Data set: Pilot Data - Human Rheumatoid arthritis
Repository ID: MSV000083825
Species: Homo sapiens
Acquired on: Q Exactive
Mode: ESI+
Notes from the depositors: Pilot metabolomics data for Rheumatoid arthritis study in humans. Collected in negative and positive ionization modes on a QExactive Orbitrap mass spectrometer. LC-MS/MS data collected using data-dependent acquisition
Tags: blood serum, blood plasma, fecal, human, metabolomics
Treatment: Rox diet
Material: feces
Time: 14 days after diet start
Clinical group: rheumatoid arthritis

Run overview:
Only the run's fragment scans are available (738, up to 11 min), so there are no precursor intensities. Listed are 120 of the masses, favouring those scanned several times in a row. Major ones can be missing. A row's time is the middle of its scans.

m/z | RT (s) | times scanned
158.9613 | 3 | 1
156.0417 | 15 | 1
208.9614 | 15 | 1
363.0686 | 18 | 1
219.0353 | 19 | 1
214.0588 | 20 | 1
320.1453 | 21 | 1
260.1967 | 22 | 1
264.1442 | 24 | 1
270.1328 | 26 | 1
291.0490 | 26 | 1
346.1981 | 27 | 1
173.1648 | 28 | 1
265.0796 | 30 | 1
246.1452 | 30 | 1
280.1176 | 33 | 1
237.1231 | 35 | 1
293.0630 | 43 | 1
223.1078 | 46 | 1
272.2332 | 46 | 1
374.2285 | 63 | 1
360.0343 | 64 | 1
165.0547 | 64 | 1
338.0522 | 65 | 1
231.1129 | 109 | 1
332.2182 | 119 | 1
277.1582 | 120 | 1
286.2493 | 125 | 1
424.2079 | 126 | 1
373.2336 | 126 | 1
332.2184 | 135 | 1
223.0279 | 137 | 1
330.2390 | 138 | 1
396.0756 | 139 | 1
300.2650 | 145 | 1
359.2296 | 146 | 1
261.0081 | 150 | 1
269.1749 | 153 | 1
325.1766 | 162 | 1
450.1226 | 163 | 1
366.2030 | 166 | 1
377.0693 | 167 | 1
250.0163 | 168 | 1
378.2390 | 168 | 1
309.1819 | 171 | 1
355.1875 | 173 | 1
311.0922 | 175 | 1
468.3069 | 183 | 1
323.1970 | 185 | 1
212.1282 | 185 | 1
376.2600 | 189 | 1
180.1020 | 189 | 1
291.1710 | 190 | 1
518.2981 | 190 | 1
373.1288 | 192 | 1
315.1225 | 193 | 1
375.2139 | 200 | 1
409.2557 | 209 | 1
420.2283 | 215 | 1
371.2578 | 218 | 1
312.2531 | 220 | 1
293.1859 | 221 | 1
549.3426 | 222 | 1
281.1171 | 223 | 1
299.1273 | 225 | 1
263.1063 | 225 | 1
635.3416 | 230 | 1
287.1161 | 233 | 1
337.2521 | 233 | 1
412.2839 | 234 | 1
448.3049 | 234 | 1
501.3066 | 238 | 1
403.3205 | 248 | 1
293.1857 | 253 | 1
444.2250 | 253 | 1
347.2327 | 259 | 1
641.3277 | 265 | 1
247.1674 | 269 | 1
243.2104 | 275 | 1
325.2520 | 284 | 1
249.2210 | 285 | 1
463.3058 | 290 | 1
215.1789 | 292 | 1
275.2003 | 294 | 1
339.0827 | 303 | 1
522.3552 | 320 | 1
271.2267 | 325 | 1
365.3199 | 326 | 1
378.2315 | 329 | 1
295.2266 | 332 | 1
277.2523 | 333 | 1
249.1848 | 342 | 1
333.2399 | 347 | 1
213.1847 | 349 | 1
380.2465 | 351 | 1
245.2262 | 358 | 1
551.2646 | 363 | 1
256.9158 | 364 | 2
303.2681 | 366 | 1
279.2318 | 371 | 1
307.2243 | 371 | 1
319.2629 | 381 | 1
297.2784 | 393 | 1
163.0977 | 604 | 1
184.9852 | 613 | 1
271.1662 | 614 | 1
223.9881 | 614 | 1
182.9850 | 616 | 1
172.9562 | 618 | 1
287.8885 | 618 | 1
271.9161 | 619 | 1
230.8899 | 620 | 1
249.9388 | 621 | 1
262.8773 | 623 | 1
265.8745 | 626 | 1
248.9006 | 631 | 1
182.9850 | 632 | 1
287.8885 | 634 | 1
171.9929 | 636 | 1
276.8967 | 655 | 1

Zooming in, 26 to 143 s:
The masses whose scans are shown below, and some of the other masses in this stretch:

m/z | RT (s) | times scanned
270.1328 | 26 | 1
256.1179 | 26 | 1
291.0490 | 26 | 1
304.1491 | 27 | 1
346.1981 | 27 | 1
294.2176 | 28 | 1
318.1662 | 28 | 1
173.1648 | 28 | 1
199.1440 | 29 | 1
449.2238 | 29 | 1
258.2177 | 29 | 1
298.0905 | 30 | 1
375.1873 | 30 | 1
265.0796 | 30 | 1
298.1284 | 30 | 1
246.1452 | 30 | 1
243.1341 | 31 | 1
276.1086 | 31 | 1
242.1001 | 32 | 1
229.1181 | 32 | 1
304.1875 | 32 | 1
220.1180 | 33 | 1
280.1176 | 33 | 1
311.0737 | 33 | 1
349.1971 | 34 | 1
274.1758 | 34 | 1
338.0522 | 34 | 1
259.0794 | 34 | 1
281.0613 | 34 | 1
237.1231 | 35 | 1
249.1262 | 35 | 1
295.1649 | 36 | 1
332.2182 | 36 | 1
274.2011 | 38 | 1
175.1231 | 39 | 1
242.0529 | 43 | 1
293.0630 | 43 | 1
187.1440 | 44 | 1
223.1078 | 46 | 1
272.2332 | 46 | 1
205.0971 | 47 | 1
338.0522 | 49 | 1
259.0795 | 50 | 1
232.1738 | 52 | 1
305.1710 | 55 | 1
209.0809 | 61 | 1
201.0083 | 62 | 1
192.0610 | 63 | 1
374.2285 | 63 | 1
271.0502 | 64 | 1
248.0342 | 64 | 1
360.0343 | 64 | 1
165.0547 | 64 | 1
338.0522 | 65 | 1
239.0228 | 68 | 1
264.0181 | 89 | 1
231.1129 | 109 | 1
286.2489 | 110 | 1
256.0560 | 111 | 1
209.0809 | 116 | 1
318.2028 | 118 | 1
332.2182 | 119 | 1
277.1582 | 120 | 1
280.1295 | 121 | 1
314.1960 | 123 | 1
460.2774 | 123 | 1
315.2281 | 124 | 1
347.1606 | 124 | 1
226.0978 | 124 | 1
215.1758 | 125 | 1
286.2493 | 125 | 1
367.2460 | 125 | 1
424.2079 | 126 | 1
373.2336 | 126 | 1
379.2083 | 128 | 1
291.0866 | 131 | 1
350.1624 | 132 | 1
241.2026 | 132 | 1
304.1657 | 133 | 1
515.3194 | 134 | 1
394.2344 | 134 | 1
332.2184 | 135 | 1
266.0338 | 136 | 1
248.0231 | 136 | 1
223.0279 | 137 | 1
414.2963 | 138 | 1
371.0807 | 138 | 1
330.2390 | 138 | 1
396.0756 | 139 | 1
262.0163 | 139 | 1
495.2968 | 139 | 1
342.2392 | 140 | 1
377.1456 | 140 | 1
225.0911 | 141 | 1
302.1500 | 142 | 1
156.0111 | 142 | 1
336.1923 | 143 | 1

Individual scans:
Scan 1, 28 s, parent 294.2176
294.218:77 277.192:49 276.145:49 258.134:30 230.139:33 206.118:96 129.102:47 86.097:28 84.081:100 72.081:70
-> Ion C16H28N3O2+, likely [M+H]+ of C16H27N3O2; structure open. A better scan would help confirm this. Estimated probability 0.86.
Peaks: 72.081 = C4H10N+; 84.081 = C5H10N+; 86.097 = C5H12N+; 129.102 = C6H13N2O+ loss of C10H15NO; 206.118 = C12H16NO2+ loss of C4H12N2; 277.192 = C16H25N2O2+ loss of NH3; 294.218 = C16H28N3O2+ (precursor)
Structure candidates for C16H27N3O2 [M+H]+, most likely first: NCCCCNCCCNC(=O)CCc1ccc(O)cc1 (in silico) 0.15; NCCCNCCCCNC(=O)CCc1ccc(O)cc1 (in silico) 0.04; other 0.81

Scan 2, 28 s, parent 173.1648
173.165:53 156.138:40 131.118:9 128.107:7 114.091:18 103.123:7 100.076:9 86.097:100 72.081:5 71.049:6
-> Ion C9H21N2O+, likely [M+H]+ of C9H20N2O; structure open. Estimated probability 0.96. Class: Carboximidic acids and derivatives.
Peaks: 71.049 = C4H7O+ loss of C5H14N2; 72.081 = C4H10N+ loss of C5H11NO; 86.097 = C5H12N+ loss of C4H9NO; 100.076 = C5H10NO+ loss of C4H11N; 103.123 = C5H15N2+ loss of C4H6O; 114.091 = C6H12NO+ loss of C3H9N; 128.107 = C7H14NO+ loss of C2H7N; 131.118 = C6H15N2O+ loss of C3H6; 156.138 = C9H18NO+ loss of NH3; 173.165 = C9H21N2O+ (precursor)

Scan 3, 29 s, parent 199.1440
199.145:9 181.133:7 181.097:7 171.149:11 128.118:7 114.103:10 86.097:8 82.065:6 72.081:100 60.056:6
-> Ion formula C10H19N2O2+; adduct and structure open. This ion alone may not settle the call. Estimated probability 0.98.
Peaks: 72.081 = C4H10N+ loss of C6H9NO2; 82.065 = C5H8N+ loss of C5H11NO2; 86.097 = C5H12N+ loss of C5H7NO2; 171.149 = C9H19N2O+ loss of CO; 181.133 = C10H17N2O+ loss of H2O; 199.145 = C10H19N2O2+ (precursor)

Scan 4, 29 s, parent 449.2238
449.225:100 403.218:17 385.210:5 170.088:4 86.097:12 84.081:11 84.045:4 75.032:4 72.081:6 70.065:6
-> Formula candidates: C18H33N4O9+, score 0.44. Mass differences fit CH2O2 to 403.218. By mass alone: 86.097 C5H12N+, 84.081 C5H10N+, 84.045 C4H6NO+, 72.081 C4H10N+, 70.065 C4H8N+.

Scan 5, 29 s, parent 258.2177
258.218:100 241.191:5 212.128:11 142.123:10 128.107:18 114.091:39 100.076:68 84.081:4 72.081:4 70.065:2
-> Ion C13H28N3O2+, likely [M+H]+ of C13H27N3O2; structure open. Estimated probability 0.84.
Peaks: 72.081 = C4H10N+ loss of C9H18N2O2; 84.081 = C5H10N+ loss of C8H18N2O2; 100.076 = C5H10NO+ loss of C8H18N2O; 114.091 = C6H12NO+ loss of C7H16N2O; 128.107 = C7H14NO+ loss of C6H14N2O; 142.123 = C8H16NO+ loss of C5H12N2O; 241.191 = C13H25N2O2+ loss of NH3; 258.218 = C13H28N3O2+ (precursor)
Structure candidates for C13H27N3O2 [M+H]+, most likely first: CCCC(=O)NCCCCNCCCNC(C)=O (in silico) 0.12; CCCC(=O)NCCCNCCCCNC(C)=O (in silico) 0.07; other 0.81

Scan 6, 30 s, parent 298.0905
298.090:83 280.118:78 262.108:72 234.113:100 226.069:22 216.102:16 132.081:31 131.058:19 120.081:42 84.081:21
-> Ion formula probably C11H17NNaO7+. This ion alone may not settle the call.

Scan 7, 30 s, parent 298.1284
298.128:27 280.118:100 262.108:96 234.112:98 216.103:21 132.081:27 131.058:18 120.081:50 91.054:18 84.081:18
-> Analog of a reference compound (O=CC(NC(Cc1ccccc1)C(=O)O)C(O)C(O)C(O)CO); mass difference -30.0106, -CH2O. Ion C14H20NO6+, neutral C14H19NO6. The link is tentative.
Peaks: 91.054 = C7H7+; 120.081 = C8H10N+ loss of C6H10O6; 132.081 = C9H10N+ loss of C5H10O6; 216.103 = C13H14NO2+; 234.112 = C13H16NO3+ loss of CH2O2 + H2O; 262.108 = C14H16NO4+ loss of 2 H2O; 280.118 = C14H18NO5+ loss of H2O; 298.128 = C14H20NO6+ (precursor)

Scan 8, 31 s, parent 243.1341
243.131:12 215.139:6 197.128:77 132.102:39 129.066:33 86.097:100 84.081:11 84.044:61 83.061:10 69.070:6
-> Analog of Pyroglutamylvaline (CC(C)C(NC(=O)C1CCC(=O)N1)C(=O)O); mass difference +14.0157, +CH2. Likely C11H18N2O4, observed as [M+H]+. Likely change: one more CH2 (methylated form or homolog). The scaffold is a hypothesis.
Peaks: 69.070 = C5H9+ loss of C6H10N2O4; 84.044 = C4H6NO+ loss of C7H13NO3; 84.081 = C5H10N+ loss of C6H9NO4; 86.097 = C5H12N+ loss of C6H7NO4; 129.066 = C5H9N2O2+ loss of C6H10O2; 132.102 = C6H14NO2+ loss of C5H5NO2; 197.128 = C10H17N2O2+ loss of CH2O2

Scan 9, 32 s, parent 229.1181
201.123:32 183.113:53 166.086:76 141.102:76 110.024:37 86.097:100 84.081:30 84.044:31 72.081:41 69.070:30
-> Ion formula C10H17N2O4+; adduct and structure open. Estimated probability 1.00. Class: Carboxylic acids and derivatives.
Peaks: 69.070 = C5H9+ loss of C5H8N2O4; 72.081 = C4H10N+ loss of C6H7NO4; 84.044 = C4H6NO+ loss of C6H11NO3; 84.081 = C5H10N+ loss of C5H7NO4; 86.097 = C5H12N+ loss of C5H5NO4; 110.024 = C5H4NO2+ loss of C5H13NO2; 141.102 = C7H13N2O+ loss of C3H4O3; 166.086 = C9H12NO2+ loss of CH5NO2; 183.113 = C9H15N2O2+ loss of CH2O2; 201.123 = C9H17N2O3+ loss of CO

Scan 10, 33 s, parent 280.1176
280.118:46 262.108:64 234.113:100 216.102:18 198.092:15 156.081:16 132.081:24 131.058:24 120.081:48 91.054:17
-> Ion formula C14H18NO5+; adduct and structure open. Estimated probability 0.99. Class: Carboxylic acids and derivatives.
Peaks: 91.054 = C7H7+ loss of C7H11NO5; 120.081 = C8H10N+ loss of C6H8O5; 132.081 = C9H10N+ loss of C5H8O5; 156.081 = C11H10N+ loss of C3H8O5; 198.092 = C13H12NO+; 216.102 = C13H14NO2+ loss of CH2O2 + H2O; 234.113 = C13H16NO3+ loss of CH2O2; 262.108 = C14H16NO4+ loss of H2O; 280.118 = C14H18NO5+ (precursor)

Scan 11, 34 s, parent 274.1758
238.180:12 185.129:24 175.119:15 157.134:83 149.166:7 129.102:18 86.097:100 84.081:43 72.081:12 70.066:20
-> Ion C12H24N3O4+, likely [M+H]+ of C12H23N3O4; structure open. Estimated probability 0.97.
Peaks: 70.066 = C4H8N+; 72.081 = C4H10N+; 84.081 = C5H10N+ loss of C7H14N2O4; 86.097 = C5H12N+ loss of C7H12N2O4; 129.102 = C6H13N2O+ loss of C6H11NO3; 157.134 = C8H17N2O+ loss of C4H7NO3; 185.129 = C9H17N2O2+ loss of C3H7NO2
Structure candidates for C12H23N3O4 [M+H]+, most likely first: Ile-Ala-Ala, CCC(C)C(N)C(=O)NC(C)C(=O)NC(C)C(=O)O 0.15; Leu-Ala-Ala, CC(C)CC(N)C(=O)NC(C)C(=O)NC(C)C(=O)O 0.11; other 0.74

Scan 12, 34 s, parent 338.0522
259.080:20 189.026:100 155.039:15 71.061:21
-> [M+H]+ of C8H15N7O2S3: famotidine, NC(N)=Nc1nc(CSCCC(N)=NS(N)(=O)=O)cs1. Estimated probability 0.95. Class: Azoles.
Peaks: 71.061 = C3H7N2+; 155.039 = C5H7N4S+ loss of C3H9N3O2S2; 189.026 = C5H9N4S2+ loss of C3H7N3O2S; 259.080 = C8H15N6S2+ loss of HNO2S
Structure candidates for C8H15N7O2S3 [M+H]+, most likely first: famotidine, NC(N)=Nc1nc(CSCCC(N)=NS(N)(=O)=O)cs1 0.95; other 0.05

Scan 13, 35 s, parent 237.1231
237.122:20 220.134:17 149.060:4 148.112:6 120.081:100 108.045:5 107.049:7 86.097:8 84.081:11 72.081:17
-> Ion C12H17N2O3+, likely [M+H]+ of C12H16N2O3; structure open. Estimated probability 0.96.
Peaks: 72.081 = C4H10N+ loss of C8H7NO3; 84.081 = C5H10N+ loss of C7H7NO3; 86.097 = C5H12N+ loss of C7H5NO3; 107.049 = C7H7O+ loss of C5H10N2O2; 108.045 = C6H6NO+ loss of C6H11NO2; 120.081 = C8H10N+ loss of C4H7NO3; 148.112 = C10H14N+ loss of C2H3NO3; 237.122 = C12H17N2O3+ (precursor)

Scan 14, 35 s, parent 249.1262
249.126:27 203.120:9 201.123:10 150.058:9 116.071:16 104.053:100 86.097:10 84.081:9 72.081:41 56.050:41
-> Tentative: met-val (C10H20N2O3S, [M+H]+), CSCCC(N)C(=O)NC(C(=O)O)C(C)C, or a close isomer.
Peaks: 56.050 = C3H6N+ loss of C7H15NO3S; 72.081 = C4H10N+ loss of C6H11NO3S; 84.081 = C5H10N+ loss of C5H11NO3S; 86.097 = C5H12N+ loss of C5H9NO3S; 104.053 = C4H10NS+ loss of C6H11NO3; 116.071 = C5H10NO2+ loss of C5H11NOS; 201.123 = C9H17N2O3+ loss of CH4S; 249.126 = C10H21N2O3S+ (precursor)

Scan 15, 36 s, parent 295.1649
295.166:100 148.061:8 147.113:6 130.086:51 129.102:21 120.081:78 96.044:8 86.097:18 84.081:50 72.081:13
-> Ion formula C15H23N2O4+; adduct and structure open. Estimated probability 0.92. Class: Carboxylic acids and derivatives.
Peaks: 72.081 = C4H10N+; 84.081 = C5H10N+; 86.097 = C5H12N+; 96.044 = C5H6NO+ loss of C10H17NO3; 120.081 = C8H10N+ loss of C7H13NO4; 129.102 = C6H13N2O+ loss of C9H10O3; 130.086 = C6H12NO2+ loss of C9H11NO2; 147.113 = C6H15N2O2+ loss of C9H8O2; 148.061 = C5H10NO4+ loss of C10H13N; 295.166 = C15H23N2O4+ (precursor)

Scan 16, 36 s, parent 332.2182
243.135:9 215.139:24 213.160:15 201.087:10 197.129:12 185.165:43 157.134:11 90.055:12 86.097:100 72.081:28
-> Ion C15H30N3O5+, likely [M+H]+ of C15H29N3O5; structure open. Estimated probability 0.96.
Peaks: 72.081 = C4H10N+; 86.097 = C5H12N+; 90.055 = C3H8NO2+; 157.134 = C8H17N2O+ loss of C7H13NO4; 185.165 = C10H21N2O+ loss of C5H9NO4; 197.129 = C10H17N2O2+ loss of C5H13NO3; 201.087 = C8H13N2O4+ loss of C7H17NO; 213.160 = C11H21N2O2+ loss of C4H9NO3; 215.139 = C10H19N2O3+ loss of C5H11NO2; 243.135 = C11H19N2O4+ loss of C4H11NO
Structure candidates for C15H29N3O5 [M+H]+, most likely first: Leu-Val-Thr, CC(C)CC(N)C(=O)NC(C(=O)NC(C(=O)O)C(C)O)C(C)C 0.09; Val-Leu-Thr, CC(C)CC(NC(=O)C(N)C(C)C)C(=O)NC(C(=O)O)C(C)O 0.05; Ile-Val-Thr, CCC(C)C(N)C(=O)NC(C(=O)NC(C(=O)O)C(C)O)C(C)C 0.04; other 0.82

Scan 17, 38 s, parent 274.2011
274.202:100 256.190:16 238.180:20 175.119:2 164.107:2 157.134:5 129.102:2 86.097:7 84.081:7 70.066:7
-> Ion C14H28NO4+, likely [M+H]+ of C14H27NO4; structure open. Estimated probability 0.85.
Peaks: 70.066 = C4H8N+; 84.081 = C5H10N+ loss of C9H18O4; 86.097 = C5H12N+ loss of C9H16O4; 238.180 = C14H24NO2+ loss of 2 H2O; 256.190 = C14H26NO3+ loss of H2O; 274.202 = C14H28NO4+ (precursor)

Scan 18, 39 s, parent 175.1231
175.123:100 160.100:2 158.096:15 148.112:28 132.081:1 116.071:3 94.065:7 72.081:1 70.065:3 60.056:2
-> Ion C11H15N2+, likely [M+H]+ of C11H14N2; structure open. Estimated probability 0.88.
Peaks: 70.065 = C4H8N+ loss of C7H7N; 72.081 = C4H10N+ loss of C7H5N; 94.065 = C6H8N+ loss of C5H7N; 132.081 = C9H10N+ loss of C2H5N; 148.112 = C10H14N+ loss of HCN; 158.096 = C11H12N+ loss of NH3; 175.123 = C11H15N2+ (precursor)

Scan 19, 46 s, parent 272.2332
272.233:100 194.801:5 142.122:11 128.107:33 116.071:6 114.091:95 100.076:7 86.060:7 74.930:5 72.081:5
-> Ion C14H30N3O2+, likely [M+H]+ of C14H29N3O2; structure open. Estimated probability 0.73.
Peaks: 72.081 = C4H10N+; 86.060 = C4H8NO+ loss of C10H22N2O; 100.076 = C5H10NO+ loss of C9H20N2O; 114.091 = C6H12NO+ loss of C8H18N2O; 116.071 = C5H10NO2+ loss of C9H20N2; 128.107 = C7H14NO+ loss of C7H16N2O; 142.122 = C8H16NO+ loss of C6H14N2O; 272.233 = C14H30N3O2+ (precursor)

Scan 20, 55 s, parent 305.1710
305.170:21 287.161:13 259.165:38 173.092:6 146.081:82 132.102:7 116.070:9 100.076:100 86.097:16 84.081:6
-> Ion C13H25N2O6+, likely [M+H]+ of C13H24N2O6; structure open. Estimated probability 0.99. Class: Carboxylic acids and derivatives.
Peaks: 84.081 = C5H10N+; 86.097 = C5H12N+; 100.076 = C5H10NO+; 116.070 = C5H10NO2+ loss of C8H15NO4; 132.102 = C6H14NO2+ loss of C7H11NO4; 146.081 = C6H12NO3+ loss of C7H13NO3; 173.092 = C7H13N2O3+ loss of C6H12O3; 259.165 = C12H23N2O4+ loss of CH2O2; 287.161 = C13H23N2O5+ loss of H2O; 305.170 = C13H25N2O6+ (precursor)
Structure candidates for C13H24N2O6 [M+H]+, most likely first: CCC(C)C(NC(=O)C(NC(C)C(=O)O)C(C)O)C(=O)O (in silico) 0.05; CCC(C)C(NC(=O)C(C)NC(C(=O)O)C(C)O)C(=O)O (in silico) 0.05; other 0.90

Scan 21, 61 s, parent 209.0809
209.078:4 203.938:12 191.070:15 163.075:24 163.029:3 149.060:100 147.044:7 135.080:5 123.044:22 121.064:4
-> Ion formula C11H13O4+; adduct and structure open. Estimated probability 1.00.
Peaks: 121.064 = C8H9O+ loss of C3H4O3; 123.044 = C7H7O2+ loss of C4H6O2; 135.080 = C9H11O+ loss of C2H2O3; 147.044 = C9H7O2+ loss of C2H6O2; 149.060 = C9H9O2+ loss of C2H4O2; 163.075 = C10H11O2+ loss of CH2O2; 191.070 = C11H11O3+ loss of H2O

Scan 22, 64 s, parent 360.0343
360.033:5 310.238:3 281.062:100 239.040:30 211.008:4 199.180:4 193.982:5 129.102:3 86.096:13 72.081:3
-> Likely famotidine, NC(N)=Nc1nc(CSCCC(N)=NS(N)(=O)=O)cs1 or a close isomer (C8H15N7O2S3, [M+Na]+). Estimated probability 0.87. Class: Azoles.
Peaks: 193.982 = C5H5N3NaS2+ loss of C3H10N4O2S; 239.040 = C7H12N4NaS2+ loss of CH3N3O2S; 281.062 = C8H14N6NaS2+ loss of HNO2S; 360.033 = C8H15N7NaO2S3+ (precursor)
Structure candidates for C8H15N7O2S3 [M+Na]+, most likely first: famotidine, NC(N)=Nc1nc(CSCCC(N)=NS(N)(=O)=O)cs1 0.40; other 0.60

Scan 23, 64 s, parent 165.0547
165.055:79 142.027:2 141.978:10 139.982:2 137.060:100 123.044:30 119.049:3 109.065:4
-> Ion formula C9H9O3+; adduct and structure open. Estimated probability 1.00.
Peaks: 109.065 = C7H9O+ loss of C2O2; 123.044 = C7H7O2+ loss of C2H2O; 137.060 = C8H9O2+ loss of CO; 165.055 = C9H9O3+ (precursor)

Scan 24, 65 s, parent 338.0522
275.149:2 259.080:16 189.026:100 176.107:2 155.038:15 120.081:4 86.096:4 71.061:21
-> Elutes with scan 22, and together they fit one molecule, C8H15N7O2S3, as [M+Na]+ there and [M+H]+ here. [M+H]+ of C8H15N7O2S3: famotidine, NC(N)=Nc1nc(CSCCC(N)=NS(N)(=O)=O)cs1. Estimated probability 0.95.
Peaks: 71.061 = C3H7N2+; 155.038 = C5H7N4S+ loss of C3H9N3O2S2; 189.026 = C5H9N4S2+ loss of C3H7N3O2S; 259.080 = C8H15N6S2+ loss of HNO2S
Structure candidates for C8H15N7O2S3 [M+H]+, most likely first: famotidine, NC(N)=Nc1nc(CSCCC(N)=NS(N)(=O)=O)cs1 0.95; other 0.05

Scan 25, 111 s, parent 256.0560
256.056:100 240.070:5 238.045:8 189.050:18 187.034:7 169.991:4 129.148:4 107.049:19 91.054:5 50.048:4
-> Formula candidates: C9H10N3O6+, score 0.81; C12H15ClNOS+, score 0.17. The first would be C9H9N3O6 as [M+H]+. Under C9H10N3O6+: fragments: 238.045 C9H8N3O5+, 189.050 C6H9N2O5+, 107.049 C7H7O+, 91.054 C7H7+. Mass differences fit H2O to 238.045.

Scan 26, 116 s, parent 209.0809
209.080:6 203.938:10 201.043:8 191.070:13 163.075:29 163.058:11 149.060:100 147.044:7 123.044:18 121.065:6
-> Ion formula C11H13O4+; adduct and structure open. Estimated probability 1.00.
Peaks: 121.065 = C8H9O+ loss of C3H4O3; 123.044 = C7H7O2+ loss of C4H6O2; 147.044 = C9H7O2+ loss of C2H6O2; 149.060 = C9H9O2+ loss of C2H4O2; 163.075 = C10H11O2+ loss of CH2O2; 191.070 = C11H11O3+ loss of H2O; 209.080 = C11H13O4+ (precursor)

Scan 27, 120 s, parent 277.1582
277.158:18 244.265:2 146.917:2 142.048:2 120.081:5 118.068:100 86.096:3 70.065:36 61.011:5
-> Ion C12H25N2O3S+, likely [M+H]+ of C12H24N2O3S; structure open. Estimated probability 1.00. Class: Carboxylic acids and derivatives.
Peaks: 61.011 = C2H5S+; 70.065 = C4H8N+; 118.068 = C5H12NS+ loss of C7H13NO3; 120.081 = C8H10N+; 277.158 = C12H25N2O3S+ (precursor)

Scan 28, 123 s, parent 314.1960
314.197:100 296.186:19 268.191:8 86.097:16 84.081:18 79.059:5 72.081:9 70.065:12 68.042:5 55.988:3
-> Ion formula C16H28NO5+; adduct and structure open. Estimated probability 1.00.
Peaks: 70.065 = C4H8N+; 72.081 = C4H10N+; 84.081 = C5H10N+; 86.097 = C5H12N+; 268.191 = C15H26NO3+ loss of CH2O2; 296.186 = C16H26NO4+ loss of H2O; 314.197 = C16H28NO5+ (precursor)

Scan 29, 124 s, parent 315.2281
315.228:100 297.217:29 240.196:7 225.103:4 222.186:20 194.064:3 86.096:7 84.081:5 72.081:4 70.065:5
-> Ion C16H31N2O4+, likely [M+H]+ of C16H30N2O4; structure open. Estimated probability 0.79.
Peaks: 70.065 = C4H8N+; 72.081 = C4H10N+; 84.081 = C5H10N+; 86.096 = C5H12N+; 222.186 = C14H24NO+ loss of C2H7NO3; 240.196 = C14H26NO2+ loss of C2H5NO2; 297.217 = C16H29N2O3+ loss of H2O; 315.228 = C16H31N2O4+ (precursor)
Structure candidates for C16H30N2O4 [M+H]+, most likely first: CC1NC(CCCCCCCC(=O)NCC(=O)O)CCC1O (in silico) 0.19; other 0.81

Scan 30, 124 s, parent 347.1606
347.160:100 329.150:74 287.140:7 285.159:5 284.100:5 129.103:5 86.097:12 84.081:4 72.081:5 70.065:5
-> Ion formula probably C18H23N2O5+. Estimated probability 0.63.
Peaks: 70.065 = C4H8N+; 72.081 = C4H10N+; 84.081 = C5H10N+; 86.097 = C5H12N+; 129.103 = C6H13N2O+; 285.159 = C17H21N2O2+ loss of CH2O3; 287.140 = C16H19N2O3+ loss of C2H4O2; 329.150 = C18H21N2O4+ loss of H2O; 347.160 = C18H23N2O5+ (precursor)

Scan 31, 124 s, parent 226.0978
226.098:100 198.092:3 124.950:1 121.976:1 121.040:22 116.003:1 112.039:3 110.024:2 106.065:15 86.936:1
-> Formula candidates: C13H12N3O+, score 0.41. By mass alone: 106.065 C7H8N+.

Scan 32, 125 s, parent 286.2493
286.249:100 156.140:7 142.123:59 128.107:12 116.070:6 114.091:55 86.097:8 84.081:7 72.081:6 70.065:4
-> Ion formula C15H32N3O2+; adduct and structure open. Estimated probability 0.96.
Peaks: 70.065 = C4H8N+; 72.081 = C4H10N+; 84.081 = C5H10N+; 86.097 = C5H12N+; 114.091 = C6H12NO+ loss of C9H20N2O; 116.070 = C5H10NO2+ loss of C10H22N2; 128.107 = C7H14NO+ loss of C8H18N2O; 142.123 = C8H16NO+ loss of C7H16N2O; 286.249 = C15H32N3O2+ (precursor)

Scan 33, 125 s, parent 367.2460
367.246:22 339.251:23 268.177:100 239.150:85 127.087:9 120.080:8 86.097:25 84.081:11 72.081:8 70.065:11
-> Mass differences fit CO to 339.251. By mass alone: 127.087 C6H11N2O+, 86.097 C5H12N+, 84.081 C5H10N+, 72.081 C4H10N+, 70.065 C4H8N+.

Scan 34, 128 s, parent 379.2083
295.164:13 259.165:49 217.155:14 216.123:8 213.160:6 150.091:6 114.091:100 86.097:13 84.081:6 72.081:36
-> Ion C16H31N2O8+, likely [M+H]+ of C16H30N2O8; structure open. Estimated probability 0.98. Class: Carboxylic acids and derivatives.
Peaks: 72.081 = C4H10N+; 84.081 = C5H10N+; 86.097 = C5H12N+; 114.091 = C6H12NO+; 150.091 = C9H12NO+; 213.160 = C11H21N2O2+ loss of C5H10O6; 216.123 = C10H18NO4+ loss of C6H13NO4; 217.155 = C10H21N2O3+ loss of C6H10O5; 259.165 = C12H23N2O4+ loss of C4H8O4; 295.164 = C15H23N2O4+

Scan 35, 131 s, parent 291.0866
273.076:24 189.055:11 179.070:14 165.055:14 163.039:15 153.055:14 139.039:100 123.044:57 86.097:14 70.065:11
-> Formula candidates: C13H17ClN2NaO2+, score 0.09. Mass differences fit H2O to 273.076. By mass alone: 153.055 C8H9O3+, 139.039 C7H7O3+, 123.044 C7H7O2+, 86.097 C5H12N+, 70.065 C4H8N+.

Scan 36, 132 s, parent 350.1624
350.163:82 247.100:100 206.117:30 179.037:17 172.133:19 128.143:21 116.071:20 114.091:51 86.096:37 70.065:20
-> Ion C18H25ClN3O2+, likely [M+H]+ of C18H24ClN3O2; structure open. Estimated probability 0.88.
Peaks: 70.065 = C4H8N+; 86.096 = C5H12N+; 114.091 = C6H12NO+; 116.071 = C5H10NO2+; 128.143 = C8H18N+; 172.133 = C9H18NO2+ loss of C9H7ClN2; 179.037 = C9H8ClN2+ loss of C9H17NO2; 206.117 = C12H16NO2+ loss of C6H9ClN2; 247.100 = C14H16ClN2+ loss of C4H9NO2; 350.163 = C18H25ClN3O2+ (precursor)
Structure candidates for C18H24ClN3O2 [M+H]+, most likely first: CCN(CCCC(C)Nc1ccnc2cccc(Cl)c12)CC(=O)O (in silico) 0.08; CC(=O)OCCNCCCC(C)Nc1ccnc2cc(Cl)ccc12 (in silico) 0.06; CCN(CCCC(C)Nc1ccnc2cc(Cl)ccc12)CC(=O)O (in silico) 0.04; other 0.82

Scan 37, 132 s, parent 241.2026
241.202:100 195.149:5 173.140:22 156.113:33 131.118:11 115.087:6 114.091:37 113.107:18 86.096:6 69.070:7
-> Ion C12H25N4O+, likely [M+H]+ of C12H24N4O; structure open. Estimated probability 0.97. Class: Carboxylic acids and derivatives.
Peaks: 69.070 = C5H9+ loss of C7H16N4O; 86.096 = C5H12N+ loss of C7H13N3O; 113.107 = C6H13N2+ loss of C6H12N2O; 114.091 = C6H12NO+ loss of C6H13N3; 115.087 = C5H11N2O+ loss of C7H14N2; 131.118 = C6H15N2O+ loss of C6H10N2; 156.113 = C7H14N3O+ loss of C5H11N; 173.140 = C7H17N4O+ loss of C5H8; 195.149 = C11H19N2O+ loss of CH6N2; 241.202 = C12H25N4O+ (precursor)
Structure candidates for C12H24N4O [M+H]+, most likely first: CC(=O)NCCCCNC(N)=NCC=C(C)C 0.29; CC(=O)NCCCCN(CC=C(C)C)C(=N)N 0.24; other 0.47

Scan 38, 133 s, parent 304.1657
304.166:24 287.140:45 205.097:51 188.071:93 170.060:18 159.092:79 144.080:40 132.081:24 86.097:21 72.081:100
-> [M+H]+ of C16H21N3O3. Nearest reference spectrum Val-trp, CC(C)C(N)C(=O)NC(Cc1c[nH]c2ccccc12)C(=O)O; the fit is partial, so an isomer is as likely.
Peaks: 72.081 = C4H10N+; 86.097 = C5H12N+; 132.081 = C9H10N+ loss of C7H12N2O3; 144.080 = C10H10N+ loss of C6H12N2O3; 159.092 = C10H11N2+ loss of C6H11NO3; 170.060 = C11H8NO+ loss of C5H14N2O2; 188.071 = C11H10NO2+ loss of C5H12N2O; 205.097 = C11H13N2O2+ loss of C5H9NO; 287.140 = C16H19N2O3+ loss of NH3; 304.166 = C16H22N3O3+ (precursor)

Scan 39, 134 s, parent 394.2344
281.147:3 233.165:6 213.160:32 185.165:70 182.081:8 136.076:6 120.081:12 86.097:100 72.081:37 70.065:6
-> [M+H]+ of C20H31N3O5; a weak lead is Leu-Val-Tyr, CC(C)CC(N)C(=O)NC(C(=O)NC(Cc1ccc(O)cc1)C(=O)O)C(C)C or something close to it. Estimated probability 0.52. Class: Polypeptides.
Peaks: 70.065 = C4H8N+; 72.081 = C4H10N+; 86.097 = C5H12N+; 120.081 = C8H10N+; 136.076 = C8H10NO+; 182.081 = C9H12NO3+; 185.165 = C10H21N2O+; 213.160 = C11H21N2O2+ loss of C9H11NO3; 233.165 = C14H21N2O+ loss of C6H11NO4
Structure candidates for C20H31N3O5 [M+H]+, most likely first: Leu-Val-Tyr, CC(C)CC(N)C(=O)NC(C(=O)NC(Cc1ccc(O)cc1)C(=O)O)C(C)C 0.41; Ile-Val-Tyr, CCC(C)C(N)C(=O)NC(C(=O)NC(Cc1ccc(O)cc1)C(=O)O)C(C)C 0.12; other 0.47

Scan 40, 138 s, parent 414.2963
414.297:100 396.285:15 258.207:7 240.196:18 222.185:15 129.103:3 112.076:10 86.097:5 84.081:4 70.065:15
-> Formula C21H39N3O5 ([M+H]+), rings plus double bonds: 4. No structure assigned.
Peaks: 70.065 = C4H8N+; 84.081 = C5H10N+; 86.097 = C5H12N+; 112.076 = C6H10NO+; 129.103 = C6H13N2O+; 222.185 = C14H24NO+ loss of C7H16N2O4; 240.196 = C14H26NO2+ loss of C7H14N2O3; 258.207 = C14H28NO3+ loss of C7H12N2O2; 396.285 = C21H38N3O4+ loss of H2O; 414.297 = C21H40N3O5+ (precursor)

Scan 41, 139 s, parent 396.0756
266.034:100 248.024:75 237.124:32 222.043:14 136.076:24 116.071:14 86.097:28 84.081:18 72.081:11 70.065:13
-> By mass alone: 136.076 C8H10NO+, 116.071 C5H10NO2+, 86.097 C5H12N+, 84.081 C5H10N+, 72.081 C4H10N+, 70.065 C4H8N+.

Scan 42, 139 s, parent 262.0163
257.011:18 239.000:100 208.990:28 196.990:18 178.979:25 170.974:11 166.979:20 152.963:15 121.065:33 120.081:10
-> Likely iron adduct ion: FeC11H12NO3+. Estimated probability 0.75.

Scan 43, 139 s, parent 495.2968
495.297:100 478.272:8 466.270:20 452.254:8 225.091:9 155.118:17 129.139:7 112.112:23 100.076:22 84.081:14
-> Ion C28H39N4O4+, likely [M+H]+ of C28H38N4O4; structure open. Estimated probability 0.98. Class: Macrolactams.
Peaks: 84.081 = C5H10N+; 100.076 = C5H10NO+; 112.112 = C7H14N+; 129.139 = C7H17N2+; 155.118 = C8H15N2O+; 225.091 = C15H13O2+; 452.254 = C26H34N3O4+ loss of C2H5N; 466.270 = C27H36N3O4+ loss of CH3N; 478.272 = C28H36N3O4+ loss of NH3; 495.297 = C28H39N4O4+ (precursor)
Structure candidates for C28H38N4O4 [M+H]+, most likely first: O=C1CC2NCCCNCCCCN(CCCN1)C(=O)CCc1ccc(O)c(c1)Oc1ccc2cc1 (in silico) 0.18; other 0.82

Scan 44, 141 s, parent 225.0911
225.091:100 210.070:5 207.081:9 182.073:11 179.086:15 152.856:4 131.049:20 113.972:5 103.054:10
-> Ion formula C15H13O2+; adduct and structure open. Estimated probability 1.00.
Peaks: 103.054 = C8H7+ loss of C7H6O2; 131.049 = C9H7O+ loss of C6H6O; 179.086 = C14H11+ loss of CH2O2; 182.073 = C13H10O+•; 207.081 = C15H11O+ loss of H2O; 225.091 = C15H13O2+ (precursor)

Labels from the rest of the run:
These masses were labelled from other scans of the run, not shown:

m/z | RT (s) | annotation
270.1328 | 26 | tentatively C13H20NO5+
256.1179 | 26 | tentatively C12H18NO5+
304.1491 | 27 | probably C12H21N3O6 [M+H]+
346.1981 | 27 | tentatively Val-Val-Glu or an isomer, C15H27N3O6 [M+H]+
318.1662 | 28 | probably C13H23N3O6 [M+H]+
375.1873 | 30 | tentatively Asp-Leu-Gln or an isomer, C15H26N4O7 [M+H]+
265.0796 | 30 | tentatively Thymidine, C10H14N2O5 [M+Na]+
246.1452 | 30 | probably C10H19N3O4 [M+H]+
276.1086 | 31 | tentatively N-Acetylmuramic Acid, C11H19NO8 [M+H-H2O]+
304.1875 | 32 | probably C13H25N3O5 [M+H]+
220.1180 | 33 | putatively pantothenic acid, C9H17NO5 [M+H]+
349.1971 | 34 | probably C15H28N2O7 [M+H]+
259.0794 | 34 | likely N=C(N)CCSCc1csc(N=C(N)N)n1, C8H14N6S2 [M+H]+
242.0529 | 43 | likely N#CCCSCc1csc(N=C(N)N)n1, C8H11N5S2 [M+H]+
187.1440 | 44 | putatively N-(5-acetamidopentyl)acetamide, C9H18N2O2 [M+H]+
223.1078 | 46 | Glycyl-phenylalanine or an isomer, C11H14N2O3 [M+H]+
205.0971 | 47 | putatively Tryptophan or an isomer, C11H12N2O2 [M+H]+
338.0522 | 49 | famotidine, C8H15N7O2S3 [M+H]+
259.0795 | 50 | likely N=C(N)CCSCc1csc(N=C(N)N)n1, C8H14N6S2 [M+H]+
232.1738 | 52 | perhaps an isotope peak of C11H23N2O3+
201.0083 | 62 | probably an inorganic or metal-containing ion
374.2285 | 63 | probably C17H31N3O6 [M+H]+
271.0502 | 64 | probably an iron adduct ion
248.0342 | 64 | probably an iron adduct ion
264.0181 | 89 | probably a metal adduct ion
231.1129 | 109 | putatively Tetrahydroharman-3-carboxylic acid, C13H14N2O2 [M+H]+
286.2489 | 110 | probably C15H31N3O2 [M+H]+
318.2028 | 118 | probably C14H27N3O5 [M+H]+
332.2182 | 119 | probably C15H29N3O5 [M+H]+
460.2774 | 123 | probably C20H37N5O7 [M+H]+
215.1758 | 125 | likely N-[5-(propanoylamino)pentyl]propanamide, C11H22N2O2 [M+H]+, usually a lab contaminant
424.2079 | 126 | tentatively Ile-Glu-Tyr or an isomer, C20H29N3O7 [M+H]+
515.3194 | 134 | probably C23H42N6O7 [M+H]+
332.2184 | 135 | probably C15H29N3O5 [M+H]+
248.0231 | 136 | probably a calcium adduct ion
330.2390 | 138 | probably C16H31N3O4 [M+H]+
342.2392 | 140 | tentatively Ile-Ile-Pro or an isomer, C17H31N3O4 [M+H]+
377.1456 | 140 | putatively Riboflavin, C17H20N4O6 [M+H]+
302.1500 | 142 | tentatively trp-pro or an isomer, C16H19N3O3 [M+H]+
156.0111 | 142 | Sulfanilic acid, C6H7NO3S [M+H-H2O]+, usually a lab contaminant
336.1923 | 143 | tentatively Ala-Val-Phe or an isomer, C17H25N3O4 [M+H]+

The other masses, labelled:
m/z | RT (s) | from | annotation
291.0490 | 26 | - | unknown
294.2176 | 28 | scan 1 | probably C16H27N3O2 [M+H]+
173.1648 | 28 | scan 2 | probably C9H20N2O [M+H]+
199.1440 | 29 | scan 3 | probably C10H19N2O2+
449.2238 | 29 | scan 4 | unknown
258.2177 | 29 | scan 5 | probably C13H27N3O2 [M+H]+
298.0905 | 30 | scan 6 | tentatively C11H17NNaO7+
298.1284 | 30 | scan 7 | C14H20NO6+
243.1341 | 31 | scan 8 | probably C11H18N2O4 [M+H]+
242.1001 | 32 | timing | probably [M+Na]+ of the molecule that gives 220.1180 (putatively pantothenic acid)
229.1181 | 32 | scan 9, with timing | probably [M+H-NH3]+ of the molecule that gives 246.1452 (C10H19N3O4)
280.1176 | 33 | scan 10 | C14H18NO5+
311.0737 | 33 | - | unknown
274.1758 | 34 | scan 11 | probably C12H23N3O4 [M+H]+
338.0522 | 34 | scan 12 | famotidine, C8H15N7O2S3 [M+H]+
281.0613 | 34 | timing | probably [M+Na]+ of the molecule that gives 259.0794 (likely N=C(N)CCSCc1csc(N=C(N)N)n1)
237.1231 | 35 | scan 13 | probably C12H16N2O3 [M+H]+
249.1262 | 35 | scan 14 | tentatively met-val or an isomer, C10H20N2O3S [M+H]+
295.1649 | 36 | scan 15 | C15H23N2O4+
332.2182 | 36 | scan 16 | probably C15H29N3O5 [M+H]+
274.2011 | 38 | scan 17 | probably C14H27NO4 [M+H]+
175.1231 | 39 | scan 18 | probably C11H14N2 [M+H]+
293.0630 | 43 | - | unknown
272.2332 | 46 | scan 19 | probably C14H29N3O2 [M+H]+
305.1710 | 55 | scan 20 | probably C13H24N2O6 [M+H]+
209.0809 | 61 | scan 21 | C11H13O4+
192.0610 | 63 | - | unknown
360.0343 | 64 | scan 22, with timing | probably [M+Na]+ of the molecule that gives 338.0522 (famotidine)
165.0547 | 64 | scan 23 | C9H9O3+
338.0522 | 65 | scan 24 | famotidine, C8H15N7O2S3 [M+H]+
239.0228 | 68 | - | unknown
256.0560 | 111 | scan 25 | unknown
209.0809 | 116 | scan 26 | C11H13O4+
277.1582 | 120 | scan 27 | probably C12H24N2O3S [M+H]+
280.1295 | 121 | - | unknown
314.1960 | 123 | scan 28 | C16H28NO5+
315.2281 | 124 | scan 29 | probably C16H30N2O4 [M+H]+
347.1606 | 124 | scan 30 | tentatively C18H23N2O5+
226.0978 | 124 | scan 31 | unknown
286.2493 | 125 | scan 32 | C15H32N3O2+
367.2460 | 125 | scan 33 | unknown
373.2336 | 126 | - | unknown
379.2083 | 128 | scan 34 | probably C16H30N2O8 [M+H]+
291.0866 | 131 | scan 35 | unknown
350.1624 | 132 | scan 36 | probably C18H24ClN3O2 [M+H]+
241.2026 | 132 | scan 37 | probably C12H24N4O [M+H]+
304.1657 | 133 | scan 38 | tentatively Val-trp or an isomer, C16H21N3O3 [M+H]+
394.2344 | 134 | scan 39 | tentatively Leu-Val-Tyr or an isomer, C20H31N3O5 [M+H]+
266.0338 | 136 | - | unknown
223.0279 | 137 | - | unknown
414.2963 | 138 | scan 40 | probably C21H39N3O5 [M+H]+
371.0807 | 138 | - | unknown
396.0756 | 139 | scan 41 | unknown
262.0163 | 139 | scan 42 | probably an iron adduct ion
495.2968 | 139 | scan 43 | probably C28H38N4O4 [M+H]+
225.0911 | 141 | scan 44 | C15H13O2+

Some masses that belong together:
- At 30 s, 2 masses probably come from one molecule, C10H19N3O4: 246.1452 [M+H]+ and 229.1181 [M+H-NH3]+.
- At 33 s, 2 masses probably come from one molecule, putatively pantothenic acid (C9H17NO5): 220.1180 [M+H]+ and 242.1001 [M+Na]+.
- At 34 s, 2 masses probably come from one molecule, likely N=C(N)CCSCc1csc(N=C(N)N)n1 (C8H14N6S2): 259.0794 [M+H]+ and 281.0613 [M+Na]+.
- At 65 s, 2 masses probably come from one molecule, famotidine (C8H15N7O2S3): 338.0522 [M+H]+ and 360.0343 [M+Na]+.